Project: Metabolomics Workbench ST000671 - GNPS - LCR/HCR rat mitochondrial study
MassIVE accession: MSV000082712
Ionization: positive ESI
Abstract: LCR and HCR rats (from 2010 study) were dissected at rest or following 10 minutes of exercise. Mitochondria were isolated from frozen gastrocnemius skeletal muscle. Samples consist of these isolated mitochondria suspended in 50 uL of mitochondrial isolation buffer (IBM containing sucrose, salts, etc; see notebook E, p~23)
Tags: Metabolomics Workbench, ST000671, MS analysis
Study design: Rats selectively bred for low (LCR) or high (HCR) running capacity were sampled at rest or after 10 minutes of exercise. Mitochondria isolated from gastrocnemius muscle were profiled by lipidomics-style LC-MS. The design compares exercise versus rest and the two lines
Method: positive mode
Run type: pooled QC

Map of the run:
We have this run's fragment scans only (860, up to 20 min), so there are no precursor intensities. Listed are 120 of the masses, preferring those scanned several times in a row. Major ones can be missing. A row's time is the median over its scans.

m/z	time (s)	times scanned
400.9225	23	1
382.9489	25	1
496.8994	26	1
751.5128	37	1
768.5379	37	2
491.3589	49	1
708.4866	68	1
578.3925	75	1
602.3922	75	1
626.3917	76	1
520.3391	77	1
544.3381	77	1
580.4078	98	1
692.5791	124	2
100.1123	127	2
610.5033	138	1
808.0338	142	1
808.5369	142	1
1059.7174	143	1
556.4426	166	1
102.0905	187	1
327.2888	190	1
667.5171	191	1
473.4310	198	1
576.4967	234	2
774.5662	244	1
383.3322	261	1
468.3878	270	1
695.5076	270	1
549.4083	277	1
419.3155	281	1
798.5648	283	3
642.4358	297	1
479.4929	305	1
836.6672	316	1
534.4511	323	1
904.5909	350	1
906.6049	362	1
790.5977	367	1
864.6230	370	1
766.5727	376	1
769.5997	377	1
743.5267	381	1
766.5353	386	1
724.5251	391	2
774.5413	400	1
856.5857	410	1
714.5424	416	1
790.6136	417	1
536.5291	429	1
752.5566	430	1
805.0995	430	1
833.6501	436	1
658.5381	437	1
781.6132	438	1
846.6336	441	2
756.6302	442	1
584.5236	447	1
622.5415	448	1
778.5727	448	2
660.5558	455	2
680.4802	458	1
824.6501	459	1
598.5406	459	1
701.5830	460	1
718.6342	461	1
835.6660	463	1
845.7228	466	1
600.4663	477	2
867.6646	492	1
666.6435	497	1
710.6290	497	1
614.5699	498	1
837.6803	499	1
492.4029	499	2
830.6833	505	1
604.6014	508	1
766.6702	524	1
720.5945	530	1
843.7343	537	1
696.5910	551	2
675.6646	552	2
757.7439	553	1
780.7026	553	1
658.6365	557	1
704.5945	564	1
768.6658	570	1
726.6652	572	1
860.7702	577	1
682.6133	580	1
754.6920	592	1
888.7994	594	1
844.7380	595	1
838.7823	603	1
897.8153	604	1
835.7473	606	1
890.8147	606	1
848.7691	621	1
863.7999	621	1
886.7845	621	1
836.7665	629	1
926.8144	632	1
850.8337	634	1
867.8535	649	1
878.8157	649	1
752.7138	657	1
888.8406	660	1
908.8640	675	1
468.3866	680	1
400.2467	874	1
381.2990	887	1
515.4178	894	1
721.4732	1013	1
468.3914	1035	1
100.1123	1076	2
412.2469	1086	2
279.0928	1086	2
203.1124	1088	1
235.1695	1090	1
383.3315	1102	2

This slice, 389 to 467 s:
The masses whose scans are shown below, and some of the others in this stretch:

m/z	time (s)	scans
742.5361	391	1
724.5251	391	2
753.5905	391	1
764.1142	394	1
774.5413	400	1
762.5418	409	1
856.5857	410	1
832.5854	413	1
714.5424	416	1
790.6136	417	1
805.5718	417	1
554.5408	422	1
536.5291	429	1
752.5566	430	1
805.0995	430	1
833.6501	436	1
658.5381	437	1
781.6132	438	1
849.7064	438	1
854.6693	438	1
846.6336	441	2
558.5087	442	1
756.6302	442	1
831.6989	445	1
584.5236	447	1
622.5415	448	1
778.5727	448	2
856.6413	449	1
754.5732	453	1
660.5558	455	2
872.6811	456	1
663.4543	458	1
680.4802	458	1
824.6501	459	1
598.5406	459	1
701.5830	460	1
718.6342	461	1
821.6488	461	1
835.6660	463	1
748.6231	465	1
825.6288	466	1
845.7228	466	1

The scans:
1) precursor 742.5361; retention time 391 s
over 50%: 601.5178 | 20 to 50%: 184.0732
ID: Best ion formula, uncertain: C41H77NO8P+. (p = 0.83).
Peak assignments: 184.0732 = C5H15NO4P+; 601.5178 = C39H69O4+

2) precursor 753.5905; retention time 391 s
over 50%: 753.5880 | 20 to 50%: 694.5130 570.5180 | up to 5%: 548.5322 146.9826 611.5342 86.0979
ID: Probably SM 36:1;O2, C41H83N2O6P, as [M+Na]+. (p = 0.90).
Peak assignments: 694.5130 = C38H74NNaO6P+ (C3H9N lost); 753.5880 = C41H83N2NaO6P+ precursor

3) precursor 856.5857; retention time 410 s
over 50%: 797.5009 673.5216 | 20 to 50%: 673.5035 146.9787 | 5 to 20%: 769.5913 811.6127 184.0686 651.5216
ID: Best ion formula, uncertain: C48H84NNaO8P+.

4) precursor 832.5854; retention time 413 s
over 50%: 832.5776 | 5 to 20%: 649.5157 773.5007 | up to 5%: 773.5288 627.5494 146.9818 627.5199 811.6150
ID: C46H84NNaO8P+; most likely C46H84NO8P as [M+Na]+. No structure assigned. (p = 0.78). Likely class: Glycerophospholipids.
Peak assignments: 146.9818 = C2H5NaO4P+; 773.5288 = C43H77NNaO7P+•; 832.5776 = C46H84NNaO8P+ precursor

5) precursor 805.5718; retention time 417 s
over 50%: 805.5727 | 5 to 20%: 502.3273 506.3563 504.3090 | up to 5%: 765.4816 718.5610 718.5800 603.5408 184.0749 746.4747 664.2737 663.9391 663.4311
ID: Best ion formula, uncertain: C45H83NaO8P+. Another ion of the same compound would help confirm this.

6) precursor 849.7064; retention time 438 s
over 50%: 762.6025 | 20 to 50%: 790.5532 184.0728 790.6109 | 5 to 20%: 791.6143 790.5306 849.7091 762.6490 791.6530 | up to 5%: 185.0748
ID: The ion is C47H98N2O8P+. A better scan would help confirm this. (p = 0.94).
Peak assignments: 184.0728 = C5H15NO4P+; 762.6025 = C42H85NO8P+ (C5H13N lost); 791.6530 = C45H92O8P+ (C2H6N2 lost); 849.7091 = C47H98N2O8P+ precursor

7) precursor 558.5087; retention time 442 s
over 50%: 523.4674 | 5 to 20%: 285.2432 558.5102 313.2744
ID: The ion is C33H68NO5+. A better scan would help confirm this.

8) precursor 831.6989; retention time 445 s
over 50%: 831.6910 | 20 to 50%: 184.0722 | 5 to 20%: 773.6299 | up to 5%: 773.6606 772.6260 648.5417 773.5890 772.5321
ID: Best ion formula, uncertain: C47H96N2O7P+. (p = 0.65).
Peak assignments: 184.0722 = C5H15NO4P+; 831.6910 = C47H96N2O7P+ precursor

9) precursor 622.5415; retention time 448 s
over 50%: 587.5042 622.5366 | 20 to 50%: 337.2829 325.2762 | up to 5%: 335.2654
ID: Best ion formula, uncertain: C38H72NO5+. (p = 0.90). Likely class: Glycerolipids.
Peak assignments: 325.2762 = C23H35N+•; 587.5042 = C38H67O4+ (H2O + NH3 lost); 622.5366 = C38H72NO5+ precursor

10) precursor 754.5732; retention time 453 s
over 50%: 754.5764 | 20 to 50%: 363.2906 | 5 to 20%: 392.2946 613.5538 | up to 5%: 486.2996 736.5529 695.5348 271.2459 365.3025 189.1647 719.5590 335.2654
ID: A weak lead: PE O-38:4, C43H80NO7P, [M+H]+. (p = 0.60).
Peak assignments: 363.2906 = C23H39O3+; 486.2996 = C25H45NO6P+; 613.5538 = C41H73O3+; 695.5348 = C41H76O6P+ (C2H5NO lost); 754.5764 = C43H81NO7P+ precursor

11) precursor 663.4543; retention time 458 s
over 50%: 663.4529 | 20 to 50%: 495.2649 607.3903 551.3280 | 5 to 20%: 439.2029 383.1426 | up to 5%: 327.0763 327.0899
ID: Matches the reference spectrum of Tris(2,4-di-tert-butylphenyl)phosphate. Formula C42H63O4P, ion [M+H]+, structure CC(C)(C)c1ccc(OP(=O)(Oc2ccc(C(C)(C)C)cc2C(C)(C)C)Oc2ccc(C(C)(C)C)cc2C(C)(C)C)c(C(C)(C)C)c1. A positional isomer or stereoisomer could give the same spectrum. Belongs to Organic acids and derivatives / Organic phosphoric acids and derivatives.
Peak assignments: 383.1426 = C22H24O4P+; 439.2029 = C26H32O4P+; 495.2649 = C30H40O4P+; 551.3280 = C34H48O4P+; 607.3903 = C38H56O4P+ (C4H8 lost); 663.4529 = C42H64O4P+ precursor

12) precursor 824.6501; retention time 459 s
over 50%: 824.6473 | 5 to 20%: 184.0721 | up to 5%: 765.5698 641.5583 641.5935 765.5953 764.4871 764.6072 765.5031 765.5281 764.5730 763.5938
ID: [M+H]+ of PC O-40:4, C48H90NO7P (rule-based lipid annotation).

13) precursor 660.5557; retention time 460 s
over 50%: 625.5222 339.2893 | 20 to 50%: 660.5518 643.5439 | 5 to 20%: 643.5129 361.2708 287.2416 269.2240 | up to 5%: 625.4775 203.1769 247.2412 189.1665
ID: The fragments point to diacylglycerol: DG 18:1_20:4, C41H70O5, [M+NH4]+. Chain lengths come from the fragments; sn-positions and double-bond positions are open.
Peak assignments: 339.2893 = C21H39O3+; 625.5222 = C41H69O4+ (H2O + NH3 lost); 660.5518 = C41H74NO5+ precursor

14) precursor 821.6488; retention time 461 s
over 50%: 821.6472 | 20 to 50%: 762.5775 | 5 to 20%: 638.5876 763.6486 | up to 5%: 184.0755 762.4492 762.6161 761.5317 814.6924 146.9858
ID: C46H91N2NaO6P+; most likely C46H91N2O6P as [M+Na]+. No structure assigned. (p = 0.95). Likely class: Sphingolipids.
Peak assignments: 184.0755 = C12H10NO+; 762.5775 = C43H82NNaO6P+ (C3H9N lost); 821.6472 = C46H91N2NaO6P+ precursor

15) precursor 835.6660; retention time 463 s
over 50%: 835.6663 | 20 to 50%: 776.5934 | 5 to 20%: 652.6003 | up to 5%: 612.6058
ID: Probably SM 42:2;O2, C47H93N2O6P, as [M+Na]+. (p = 0.82).
Peak assignments: 776.5934 = C44H84NNaO6P+ (C3H9N lost); 835.6663 = C47H93N2NaO6P+ precursor

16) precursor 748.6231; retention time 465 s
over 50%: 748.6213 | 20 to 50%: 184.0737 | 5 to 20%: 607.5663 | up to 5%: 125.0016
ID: Lipid PC O-34:0 (C42H86NO7P, [M+H]+); chains and positions are not fixed. (p = 1.00).
Peak assignments: 184.0737 = C5H15NO4P+; 607.5663 = C39H75O4+; 748.6213 = C42H87NO7P+ precursor

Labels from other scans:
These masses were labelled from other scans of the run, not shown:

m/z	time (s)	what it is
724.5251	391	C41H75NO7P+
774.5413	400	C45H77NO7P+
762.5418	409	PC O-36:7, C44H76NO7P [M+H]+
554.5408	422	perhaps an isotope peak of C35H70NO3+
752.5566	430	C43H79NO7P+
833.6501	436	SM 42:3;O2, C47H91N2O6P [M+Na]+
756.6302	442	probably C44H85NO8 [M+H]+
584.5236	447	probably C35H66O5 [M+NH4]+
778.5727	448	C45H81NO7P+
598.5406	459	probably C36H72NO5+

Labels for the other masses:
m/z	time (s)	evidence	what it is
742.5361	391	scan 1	tentatively C41H77NO8P+
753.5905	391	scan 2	likely SM 36:1;O2, C41H83N2O6P [M+Na]+
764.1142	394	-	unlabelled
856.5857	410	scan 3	tentatively C48H84NNaO8P+
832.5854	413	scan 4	probably C46H84NO8P [M+Na]+
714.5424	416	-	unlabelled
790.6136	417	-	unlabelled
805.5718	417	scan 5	tentatively C45H83NaO8P+
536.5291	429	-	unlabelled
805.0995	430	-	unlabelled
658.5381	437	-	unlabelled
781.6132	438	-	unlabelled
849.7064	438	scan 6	probably C47H98N2O8P+
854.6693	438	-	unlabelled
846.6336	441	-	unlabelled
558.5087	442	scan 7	probably C33H68NO5+
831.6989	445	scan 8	tentatively C47H96N2O7P+
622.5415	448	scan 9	tentatively C38H72NO5+
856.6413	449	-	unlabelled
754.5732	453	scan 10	tentatively PE O-38:4, C43H80NO7P [M+H]+
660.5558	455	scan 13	DG 18:1_20:4, C41H70O5 [M+NH4]+
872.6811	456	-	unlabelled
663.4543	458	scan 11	putatively Tris(2,4-di-tert-butylphenyl)phosphate, C42H63O4P [M+H]+, usually a lab contaminant
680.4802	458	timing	probably [M+NH4]+ of the molecule that gives 663.4543 (putatively Tris(2,4-di-tert-butylphenyl)phosphate), usually a lab contaminant
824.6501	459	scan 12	PC O-40:4, C48H90NO7P [M+H]+
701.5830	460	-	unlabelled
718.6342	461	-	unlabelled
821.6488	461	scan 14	probably C46H91N2O6P [M+Na]+
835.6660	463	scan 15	likely SM 42:2;O2, C47H93N2O6P [M+Na]+
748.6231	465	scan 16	PC O-34:0, C42H86NO7P [M+H]+
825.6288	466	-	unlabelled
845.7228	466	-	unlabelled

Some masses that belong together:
- At 458 s, 2 masses probably come from one molecule, putatively Tris(2,4-di-tert-butylphenyl)phosphate (C42H63O4P), usually a lab contaminant: 663.4543 [M+H]+ and 680.4802 [M+NH4]+.